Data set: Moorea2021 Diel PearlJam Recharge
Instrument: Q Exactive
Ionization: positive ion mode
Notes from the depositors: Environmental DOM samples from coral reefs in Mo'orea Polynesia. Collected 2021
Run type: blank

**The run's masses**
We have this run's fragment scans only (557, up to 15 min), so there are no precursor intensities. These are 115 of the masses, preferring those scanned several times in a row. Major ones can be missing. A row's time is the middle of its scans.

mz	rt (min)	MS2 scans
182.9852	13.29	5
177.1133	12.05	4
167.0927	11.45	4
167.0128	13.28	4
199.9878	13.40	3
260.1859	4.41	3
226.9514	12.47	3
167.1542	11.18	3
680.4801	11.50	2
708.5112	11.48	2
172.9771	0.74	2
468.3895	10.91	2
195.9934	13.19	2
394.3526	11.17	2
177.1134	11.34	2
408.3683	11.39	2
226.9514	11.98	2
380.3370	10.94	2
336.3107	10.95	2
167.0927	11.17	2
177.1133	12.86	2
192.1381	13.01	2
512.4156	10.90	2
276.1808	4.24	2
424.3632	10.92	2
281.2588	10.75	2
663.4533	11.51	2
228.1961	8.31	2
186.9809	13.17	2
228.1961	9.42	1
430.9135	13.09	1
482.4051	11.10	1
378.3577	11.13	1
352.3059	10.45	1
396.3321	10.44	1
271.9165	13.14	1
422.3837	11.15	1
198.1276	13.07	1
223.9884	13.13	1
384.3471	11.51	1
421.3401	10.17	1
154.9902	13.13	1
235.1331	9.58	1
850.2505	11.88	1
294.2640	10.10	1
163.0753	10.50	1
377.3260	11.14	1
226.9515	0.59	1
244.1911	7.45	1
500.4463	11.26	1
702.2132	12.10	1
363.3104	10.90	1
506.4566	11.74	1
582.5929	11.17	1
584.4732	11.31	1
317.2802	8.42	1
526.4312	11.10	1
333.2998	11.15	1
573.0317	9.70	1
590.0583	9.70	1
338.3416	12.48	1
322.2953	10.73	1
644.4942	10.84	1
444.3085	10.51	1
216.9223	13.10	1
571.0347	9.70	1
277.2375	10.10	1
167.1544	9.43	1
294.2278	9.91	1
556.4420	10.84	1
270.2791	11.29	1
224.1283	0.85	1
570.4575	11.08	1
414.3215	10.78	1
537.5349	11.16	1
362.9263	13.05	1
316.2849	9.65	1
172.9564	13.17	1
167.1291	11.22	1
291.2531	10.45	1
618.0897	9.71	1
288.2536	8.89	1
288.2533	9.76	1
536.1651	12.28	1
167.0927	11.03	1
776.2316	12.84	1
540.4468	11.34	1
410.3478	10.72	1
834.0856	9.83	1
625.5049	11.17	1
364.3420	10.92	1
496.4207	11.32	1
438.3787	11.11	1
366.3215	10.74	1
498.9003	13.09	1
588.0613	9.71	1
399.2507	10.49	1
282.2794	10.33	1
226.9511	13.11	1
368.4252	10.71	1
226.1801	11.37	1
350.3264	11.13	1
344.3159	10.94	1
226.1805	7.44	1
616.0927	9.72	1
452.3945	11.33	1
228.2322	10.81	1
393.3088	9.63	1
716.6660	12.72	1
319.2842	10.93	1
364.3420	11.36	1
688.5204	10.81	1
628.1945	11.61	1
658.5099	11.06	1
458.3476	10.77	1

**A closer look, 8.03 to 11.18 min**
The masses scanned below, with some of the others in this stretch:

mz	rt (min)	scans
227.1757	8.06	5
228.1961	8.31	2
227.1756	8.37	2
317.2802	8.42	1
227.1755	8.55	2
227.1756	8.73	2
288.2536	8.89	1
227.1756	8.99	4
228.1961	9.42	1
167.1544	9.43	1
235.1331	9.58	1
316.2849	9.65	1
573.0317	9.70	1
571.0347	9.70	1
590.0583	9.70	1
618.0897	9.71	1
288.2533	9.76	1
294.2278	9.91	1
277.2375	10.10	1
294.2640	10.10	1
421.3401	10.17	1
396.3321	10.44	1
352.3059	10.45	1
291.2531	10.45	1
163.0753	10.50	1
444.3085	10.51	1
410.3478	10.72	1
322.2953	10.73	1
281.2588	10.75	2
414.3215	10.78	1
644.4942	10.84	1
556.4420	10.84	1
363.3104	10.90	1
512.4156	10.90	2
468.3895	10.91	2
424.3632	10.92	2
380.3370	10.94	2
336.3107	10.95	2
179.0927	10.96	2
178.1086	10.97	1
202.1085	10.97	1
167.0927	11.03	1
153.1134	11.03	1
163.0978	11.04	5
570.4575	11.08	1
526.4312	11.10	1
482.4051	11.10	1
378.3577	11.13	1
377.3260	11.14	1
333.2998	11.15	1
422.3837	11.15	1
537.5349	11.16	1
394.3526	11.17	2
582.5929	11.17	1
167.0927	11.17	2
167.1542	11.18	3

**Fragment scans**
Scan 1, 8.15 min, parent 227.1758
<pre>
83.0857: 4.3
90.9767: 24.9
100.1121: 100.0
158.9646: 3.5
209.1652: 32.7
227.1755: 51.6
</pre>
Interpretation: Composition C12H23N2O2+; not identified further.
Peak formulas, by exact mass:
  83.0857 C6H11+
  100.1121 C6H14N+
  209.1652 C12H21N2O+ (loss of H2O)
  227.1755 precursor

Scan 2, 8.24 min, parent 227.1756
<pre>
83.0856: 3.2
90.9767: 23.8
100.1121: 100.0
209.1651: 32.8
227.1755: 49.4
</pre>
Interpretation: Composition C12H23N2O2+; not identified further.
Peak formulas, by exact mass:
  100.1121 C6H14N+
  209.1651 C12H21N2O+ (loss of H2O)
  227.1755 precursor

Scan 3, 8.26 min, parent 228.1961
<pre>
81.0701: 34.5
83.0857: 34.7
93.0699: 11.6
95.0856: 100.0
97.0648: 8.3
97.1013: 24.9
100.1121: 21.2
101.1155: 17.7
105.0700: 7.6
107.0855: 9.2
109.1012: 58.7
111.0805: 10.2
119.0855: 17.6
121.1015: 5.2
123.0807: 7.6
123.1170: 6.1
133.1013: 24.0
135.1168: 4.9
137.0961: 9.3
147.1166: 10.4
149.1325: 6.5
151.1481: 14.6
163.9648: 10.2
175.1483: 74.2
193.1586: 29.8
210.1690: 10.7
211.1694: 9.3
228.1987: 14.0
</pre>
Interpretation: Composition C13H26NO2+; not identified further. Class: Fatty Acyls.
Peak formulas, by exact mass:
  81.0701 C6H9+
  83.0857 C6H11+
  93.0699 C7H9+
  95.0856 C7H11+
  97.0648 C6H9O+
  97.1013 C7H13+
  100.1121 C6H14N+
  105.0700 C8H9+
  107.0855 C8H11+
  109.1012 C8H13+
  111.0805 C7H11O+
  119.0855 C9H11+
  121.1015 C9H13+
  123.0807 C8H11O+
  123.1170 C9H15+
  133.1013 C10H13+
  135.1168 C10H15+
  147.1166 C11H15+
  149.1325 C11H17+
  151.1481 C11H19+ (loss of C2H7NO2)
  175.1483 C13H19+ (loss of 2 H2O + NH3)
  193.1586 C13H21O+ (loss of H2O + NH3)
  211.1694 C13H23O2+ (loss of NH3)

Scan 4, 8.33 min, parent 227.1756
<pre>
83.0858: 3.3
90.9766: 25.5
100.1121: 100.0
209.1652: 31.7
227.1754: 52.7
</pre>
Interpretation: Composition C12H23N2O2+; not identified further.
Peak formulas, by exact mass:
  100.1121 C6H14N+
  209.1652 C12H21N2O+ (loss of H2O)
  227.1754 precursor

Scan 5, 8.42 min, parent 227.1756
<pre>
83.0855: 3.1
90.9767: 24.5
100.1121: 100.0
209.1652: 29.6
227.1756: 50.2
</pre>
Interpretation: Composition C12H23N2O2+; not identified further.
Peak formulas, by exact mass:
  100.1121 C6H14N+
  209.1652 C12H21N2O+ (loss of H2O)
  227.1756 precursor

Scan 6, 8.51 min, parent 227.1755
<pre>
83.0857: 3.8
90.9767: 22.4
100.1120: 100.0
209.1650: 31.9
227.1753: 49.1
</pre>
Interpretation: Composition C12H23N2O2+; not identified further.
Peak formulas, by exact mass:
  100.1120 C6H14N+
  209.1650 C12H21N2O+ (loss of H2O)
  227.1753 precursor

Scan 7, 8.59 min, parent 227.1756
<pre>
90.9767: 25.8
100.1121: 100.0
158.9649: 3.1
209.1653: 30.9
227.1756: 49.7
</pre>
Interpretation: Composition C12H23N2O2+; not identified further.
Peak formulas, by exact mass:
  100.1121 C6H14N+
  209.1653 C12H21N2O+ (loss of H2O)
  227.1756 precursor

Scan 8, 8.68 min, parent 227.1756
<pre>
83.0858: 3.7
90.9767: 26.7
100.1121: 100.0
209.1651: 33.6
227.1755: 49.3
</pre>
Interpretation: Composition C12H23N2O2+; not identified further.
Peak formulas, by exact mass:
  100.1121 C6H14N+
  209.1651 C12H21N2O+ (loss of H2O)
  227.1755 precursor

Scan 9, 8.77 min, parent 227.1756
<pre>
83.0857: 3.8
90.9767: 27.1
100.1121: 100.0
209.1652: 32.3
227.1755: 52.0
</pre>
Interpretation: Composition C12H23N2O2+; not identified further.
Peak formulas, by exact mass:
  100.1121 C6H14N+
  209.1652 C12H21N2O+ (loss of H2O)
  227.1755 precursor

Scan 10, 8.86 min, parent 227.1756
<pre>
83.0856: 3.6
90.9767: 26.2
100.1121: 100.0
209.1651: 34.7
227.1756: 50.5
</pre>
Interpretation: Composition C12H23N2O2+; not identified further.
Peak formulas, by exact mass:
  100.1121 C6H14N+
  209.1651 C12H21N2O+ (loss of H2O)
  227.1756 precursor

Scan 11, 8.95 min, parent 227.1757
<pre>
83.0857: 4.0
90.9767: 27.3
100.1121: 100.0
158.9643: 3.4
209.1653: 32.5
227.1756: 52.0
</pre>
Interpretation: Composition C12H23N2O2+; not identified further.
Peak formulas, by exact mass:
  83.0857 C6H11+
  100.1121 C6H14N+
  209.1653 C12H21N2O+ (loss of H2O)
  227.1756 precursor

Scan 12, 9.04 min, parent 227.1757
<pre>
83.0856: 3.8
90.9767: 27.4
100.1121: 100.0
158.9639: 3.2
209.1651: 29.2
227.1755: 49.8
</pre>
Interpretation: Composition C12H23N2O2+; not identified further.
Peak formulas, by exact mass:
  100.1121 C6H14N+
  209.1651 C12H21N2O+ (loss of H2O)
  227.1755 precursor

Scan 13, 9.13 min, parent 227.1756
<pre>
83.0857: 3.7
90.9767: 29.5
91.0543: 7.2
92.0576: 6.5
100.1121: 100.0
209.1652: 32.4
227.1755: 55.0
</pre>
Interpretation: Composition C12H23N2O2+; not identified further.
Peak formulas, by exact mass:
  91.0543 C7H7+
  100.1121 C6H14N+
  209.1652 C12H21N2O+ (loss of H2O)
  227.1755 precursor

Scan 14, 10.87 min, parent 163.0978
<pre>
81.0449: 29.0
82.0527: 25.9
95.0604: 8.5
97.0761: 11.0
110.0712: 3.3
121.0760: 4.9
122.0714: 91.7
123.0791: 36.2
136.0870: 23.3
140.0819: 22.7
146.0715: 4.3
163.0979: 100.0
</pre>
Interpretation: Composition C8H11N4+; not identified further.
Peak formulas, by exact mass:
  81.0449 C4H5N2+ (loss of C4H6N2)
  95.0604 C5H7N2+ (loss of C3H4N2)
  97.0761 C5H9N2+ (loss of C3H2N2)
  121.0760 C7H9N2+ (loss of CH2N2)
  122.0714 C6H8N3+ (loss of C2H3N)
  123.0791 C6H9N3+•
  136.0870 C7H10N3+ (loss of HCN)
  146.0715 C8H8N3+ (loss of NH3)
  163.0979 precursor

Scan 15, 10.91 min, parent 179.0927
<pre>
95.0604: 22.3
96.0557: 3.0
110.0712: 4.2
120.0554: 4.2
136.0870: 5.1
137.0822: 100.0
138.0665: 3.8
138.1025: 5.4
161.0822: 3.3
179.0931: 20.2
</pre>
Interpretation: Composition C8H11N4O+; not identified further.
Peak formulas, by exact mass:
  95.0604 C5H7N2+ (loss of C3H4N2O)
  110.0712 C5H8N3+ (loss of C3H3NO)
  120.0554 C6H6N3+ (loss of C2H5NO)
  136.0870 C7H10N3+ (loss of HNCO)
  137.0822 C6H9N4+ (loss of C2H2O)
  179.0931 precursor

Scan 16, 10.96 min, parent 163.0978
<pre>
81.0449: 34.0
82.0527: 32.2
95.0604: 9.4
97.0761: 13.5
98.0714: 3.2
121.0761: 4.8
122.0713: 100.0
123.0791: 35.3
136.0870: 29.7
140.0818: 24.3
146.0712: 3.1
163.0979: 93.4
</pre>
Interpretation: Composition C8H11N4+; not identified further.
Peak formulas, by exact mass:
  81.0449 C4H5N2+ (loss of C4H6N2)
  95.0604 C5H7N2+ (loss of C3H4N2)
  97.0761 C5H9N2+ (loss of C3H2N2)
  121.0761 C7H9N2+ (loss of CH2N2)
  122.0713 C6H8N3+ (loss of C2H3N)
  123.0791 C6H9N3+•
  136.0870 C7H10N3+ (loss of HCN)
  163.0979 precursor

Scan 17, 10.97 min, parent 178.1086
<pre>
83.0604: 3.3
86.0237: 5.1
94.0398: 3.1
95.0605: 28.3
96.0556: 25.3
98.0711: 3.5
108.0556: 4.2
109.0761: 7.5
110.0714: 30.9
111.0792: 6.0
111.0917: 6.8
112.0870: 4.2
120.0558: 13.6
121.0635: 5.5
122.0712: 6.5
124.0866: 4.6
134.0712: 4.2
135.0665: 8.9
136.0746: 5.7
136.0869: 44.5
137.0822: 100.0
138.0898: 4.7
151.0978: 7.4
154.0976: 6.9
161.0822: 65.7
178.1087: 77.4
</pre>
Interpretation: Composition C8H12N5+; not identified further.
Peak formulas, by exact mass:
  95.0605 C5H7N2+ (loss of C3H5N3)
  96.0556 C4H6N3+ (loss of C4H6N2)
  108.0556 C5H6N3+ (loss of C3H6N2)
  109.0761 C6H9N2+ (loss of C2H3N3)
  110.0714 C5H8N3+ (loss of C3H4N2)
  111.0917 C6H11N2+ (loss of C2HN3)
  112.0870 C5H10N3+ (loss of C3H2N2)
  120.0558 C6H6N3+ (loss of C2H6N2)
  122.0712 C6H8N3+ (loss of C2H4N2)
  124.0866 C6H10N3+ (loss of C2H2N2)
  134.0712 C7H8N3+ (loss of CH4N2)
  135.0665 C6H7N4+ (loss of C2H5N)
  136.0869 C7H10N3+ (loss of CH2N2)
  137.0822 C6H9N4+ (loss of C2H3N)
  151.0978 C7H11N4+ (loss of HCN)
  161.0822 C8H9N4+ (loss of NH3)
  178.1087 precursor

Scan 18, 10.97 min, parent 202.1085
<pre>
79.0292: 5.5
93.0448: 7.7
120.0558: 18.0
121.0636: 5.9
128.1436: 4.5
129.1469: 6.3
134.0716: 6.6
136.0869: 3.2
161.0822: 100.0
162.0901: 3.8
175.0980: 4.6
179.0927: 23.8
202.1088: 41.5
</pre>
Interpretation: Composition C10H12N5+; not identified further.
Peak formulas, by exact mass:
  79.0292 C4H3N2+
  93.0448 C5H5N2+
  120.0558 C6H6N3+ (loss of C4H6N2)
  134.0716 C7H8N3+ (loss of C3H4N2)
  161.0822 C8H9N4+ (loss of C2H3N)
  175.0980 C9H11N4+ (loss of HCN)
  202.1088 precursor

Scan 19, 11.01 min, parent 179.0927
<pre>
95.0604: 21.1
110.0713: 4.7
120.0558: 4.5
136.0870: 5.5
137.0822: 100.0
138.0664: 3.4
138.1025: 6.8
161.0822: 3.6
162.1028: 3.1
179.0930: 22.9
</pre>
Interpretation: Composition C8H11N4O+; not identified further.
Peak formulas, by exact mass:
  95.0604 C5H7N2+ (loss of C3H4N2O)
  110.0713 C5H8N3+ (loss of C3H3NO)
  120.0558 C6H6N3+ (loss of C2H5NO)
  136.0870 C7H10N3+ (loss of HNCO)
  137.0822 C6H9N4+ (loss of C2H2O)
  179.0930 precursor

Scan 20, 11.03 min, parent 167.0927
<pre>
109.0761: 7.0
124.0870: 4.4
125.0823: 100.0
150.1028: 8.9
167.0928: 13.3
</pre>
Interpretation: Likely formula C7H10N4O ([M+H]+, ion C7H11N4O+).
Peak formulas, by exact mass:
  109.0761 C6H9N2+ (loss of CH2N2O)
  124.0870 C6H10N3+ (loss of HNCO)
  125.0823 C5H9N4+ (loss of C2H2O)
  167.0928 precursor
Candidates for C7H10N4O [M+H]+, with the chance of each:
  6% CC(=O)Nc1nc(C)nc(C)n1 (in silico)
  5% CC(=O)Nc1nnc(C)c(C)n1 (in silico)
  4% N-[6-(methylamino)pyrimidin-4-yl]acetamide, CNc1cc(NC(C)=O)ncn1
  85% something else

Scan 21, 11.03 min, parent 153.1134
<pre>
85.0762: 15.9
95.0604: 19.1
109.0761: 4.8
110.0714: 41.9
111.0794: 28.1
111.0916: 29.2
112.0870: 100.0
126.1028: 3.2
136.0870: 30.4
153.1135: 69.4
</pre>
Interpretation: Composition C7H13N4+; not identified further.
Peak formulas, by exact mass:
  85.0762 C4H9N2+ (loss of C3H4N2)
  95.0604 C5H7N2+ (loss of C2H6N2)
  109.0761 C6H9N2+ (loss of CH4N2)
  110.0714 C5H8N3+ (loss of C2H5N)
  111.0916 C6H11N2+ (loss of CH2N2)
  112.0870 C5H10N3+ (loss of C2H3N)
  136.0870 C7H10N3+ (loss of NH3)
  153.1135 precursor

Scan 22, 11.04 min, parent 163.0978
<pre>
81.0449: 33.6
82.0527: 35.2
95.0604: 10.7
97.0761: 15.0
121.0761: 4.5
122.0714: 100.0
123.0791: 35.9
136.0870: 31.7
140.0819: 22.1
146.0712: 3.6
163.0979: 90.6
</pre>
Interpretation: Composition C8H11N4+; not identified further.
Peak formulas, by exact mass:
  81.0449 C4H5N2+ (loss of C4H6N2)
  95.0604 C5H7N2+ (loss of C3H4N2)
  97.0761 C5H9N2+ (loss of C3H2N2)
  121.0761 C7H9N2+ (loss of CH2N2)
  122.0714 C6H8N3+ (loss of C2H3N)
  123.0791 C6H9N3+•
  136.0870 C7H10N3+ (loss of HCN)
  163.0979 precursor

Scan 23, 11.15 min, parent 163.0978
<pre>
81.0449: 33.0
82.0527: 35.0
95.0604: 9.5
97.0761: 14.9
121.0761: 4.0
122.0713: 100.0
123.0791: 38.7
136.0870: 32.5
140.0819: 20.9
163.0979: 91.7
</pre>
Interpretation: Composition C8H11N4+; not identified further.
Peak formulas, by exact mass:
  81.0449 C4H5N2+ (loss of C4H6N2)
  95.0604 C5H7N2+ (loss of C3H4N2)
  97.0761 C5H9N2+ (loss of C3H2N2)
  122.0713 C6H8N3+ (loss of C2H3N)
  123.0791 C6H9N3+•
  136.0870 C7H10N3+ (loss of HCN)
  163.0979 precursor

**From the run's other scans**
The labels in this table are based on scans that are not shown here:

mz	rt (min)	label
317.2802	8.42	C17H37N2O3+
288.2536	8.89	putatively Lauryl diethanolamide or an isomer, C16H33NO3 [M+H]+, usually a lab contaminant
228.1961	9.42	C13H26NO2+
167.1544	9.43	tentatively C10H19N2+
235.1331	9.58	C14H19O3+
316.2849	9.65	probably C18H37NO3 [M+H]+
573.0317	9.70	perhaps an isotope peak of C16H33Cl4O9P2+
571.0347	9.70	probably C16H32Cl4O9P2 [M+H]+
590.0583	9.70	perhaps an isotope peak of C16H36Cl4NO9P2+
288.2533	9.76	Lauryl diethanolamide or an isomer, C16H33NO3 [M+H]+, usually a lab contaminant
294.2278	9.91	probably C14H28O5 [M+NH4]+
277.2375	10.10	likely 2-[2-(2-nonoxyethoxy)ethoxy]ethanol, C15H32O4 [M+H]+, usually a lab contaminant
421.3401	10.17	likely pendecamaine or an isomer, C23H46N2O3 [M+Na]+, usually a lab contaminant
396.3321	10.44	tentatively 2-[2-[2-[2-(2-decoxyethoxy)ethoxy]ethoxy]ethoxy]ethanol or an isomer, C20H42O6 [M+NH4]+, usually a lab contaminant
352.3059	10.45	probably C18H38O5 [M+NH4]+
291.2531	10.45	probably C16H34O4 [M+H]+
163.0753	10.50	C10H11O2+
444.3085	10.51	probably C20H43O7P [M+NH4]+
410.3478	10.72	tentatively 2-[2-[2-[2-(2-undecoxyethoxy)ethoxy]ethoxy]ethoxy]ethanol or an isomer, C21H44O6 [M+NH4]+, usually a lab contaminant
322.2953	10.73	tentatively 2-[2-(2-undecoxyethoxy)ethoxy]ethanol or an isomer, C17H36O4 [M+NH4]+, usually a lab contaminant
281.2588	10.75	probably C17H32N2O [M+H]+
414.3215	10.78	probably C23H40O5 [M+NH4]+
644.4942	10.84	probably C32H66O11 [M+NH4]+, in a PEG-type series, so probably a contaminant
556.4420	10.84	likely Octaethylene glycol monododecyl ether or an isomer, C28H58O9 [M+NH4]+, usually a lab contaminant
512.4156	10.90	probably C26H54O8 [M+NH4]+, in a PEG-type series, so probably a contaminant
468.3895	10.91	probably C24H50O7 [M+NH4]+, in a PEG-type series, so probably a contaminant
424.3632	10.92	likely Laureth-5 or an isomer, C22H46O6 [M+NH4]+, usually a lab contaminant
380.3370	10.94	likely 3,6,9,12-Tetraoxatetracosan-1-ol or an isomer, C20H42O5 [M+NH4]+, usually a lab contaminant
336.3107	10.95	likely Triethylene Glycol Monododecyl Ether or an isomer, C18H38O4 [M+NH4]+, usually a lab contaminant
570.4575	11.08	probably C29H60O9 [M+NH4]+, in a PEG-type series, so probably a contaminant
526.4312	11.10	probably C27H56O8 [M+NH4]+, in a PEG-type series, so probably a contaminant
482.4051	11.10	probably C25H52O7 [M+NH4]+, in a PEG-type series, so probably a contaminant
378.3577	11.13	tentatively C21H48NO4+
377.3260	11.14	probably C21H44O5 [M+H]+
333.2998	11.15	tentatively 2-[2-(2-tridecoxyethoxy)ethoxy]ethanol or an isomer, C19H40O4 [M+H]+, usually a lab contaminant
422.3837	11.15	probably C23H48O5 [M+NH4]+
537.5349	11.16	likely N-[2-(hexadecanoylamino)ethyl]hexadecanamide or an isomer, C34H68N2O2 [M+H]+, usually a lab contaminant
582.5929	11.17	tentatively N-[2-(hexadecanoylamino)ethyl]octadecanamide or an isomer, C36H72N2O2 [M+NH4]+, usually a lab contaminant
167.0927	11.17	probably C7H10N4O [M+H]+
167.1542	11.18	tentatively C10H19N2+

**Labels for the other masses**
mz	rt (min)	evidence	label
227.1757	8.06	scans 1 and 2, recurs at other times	C12H23N2O2+ (perhaps background, or a peak's tail)
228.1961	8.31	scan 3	C13H26NO2+
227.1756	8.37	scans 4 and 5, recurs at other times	C12H23N2O2+ (perhaps background, or a peak's tail)
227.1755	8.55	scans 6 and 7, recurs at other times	C12H23N2O2+ (perhaps background, or a peak's tail)
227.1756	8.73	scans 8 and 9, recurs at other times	C12H23N2O2+ (perhaps background, or a peak's tail)
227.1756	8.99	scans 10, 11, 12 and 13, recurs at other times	C12H23N2O2+ (perhaps background, or a peak's tail)
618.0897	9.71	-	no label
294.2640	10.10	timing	probably [M+NH4]+ of the molecule that gives 277.2375 (likely 2-[2-(2-nonoxyethoxy)ethoxy]ethanol), usually a lab contaminant
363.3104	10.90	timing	probably [M+H]+ of the molecule that gives 380.3370 (likely 3,6,9,12-Tetraoxatetracosan-1-ol or an isomer), usually a lab contaminant
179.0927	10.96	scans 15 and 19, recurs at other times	C8H11N4O+ (perhaps background, or a peak's tail)
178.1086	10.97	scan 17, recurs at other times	C8H12N5+ (perhaps background, or a peak's tail)
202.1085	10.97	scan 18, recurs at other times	C10H12N5+ (perhaps background, or a peak's tail)
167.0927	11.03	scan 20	probably C7H10N4O [M+H]+
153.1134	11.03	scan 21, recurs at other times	C7H13N4+ (perhaps background, or a peak's tail)
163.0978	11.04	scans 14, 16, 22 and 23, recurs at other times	C8H11N4+ (perhaps background, or a peak's tail)
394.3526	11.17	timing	probably [M+NH4]+ of the molecule that gives 377.3260 (C21H44O5)

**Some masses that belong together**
- At 10.10 min, 2 masses probably come from one molecule, likely 2-[2-(2-nonoxyethoxy)ethoxy]ethanol (C15H32O4), usually a lab contaminant: 277.2375 [M+H]+ and 294.2640 [M+NH4]+.
- At 10.94 min, 2 masses probably come from one molecule, likely 3,6,9,12-Tetraoxatetracosan-1-ol or an isomer (C20H42O5), usually a lab contaminant: 380.3370 [M+NH4]+ and 363.3104 [M+H]+.
- At 11.14 min, 2 masses probably come from one molecule, C21H44O5: 377.3260 [M+H]+ and 394.3526 [M+NH4]+.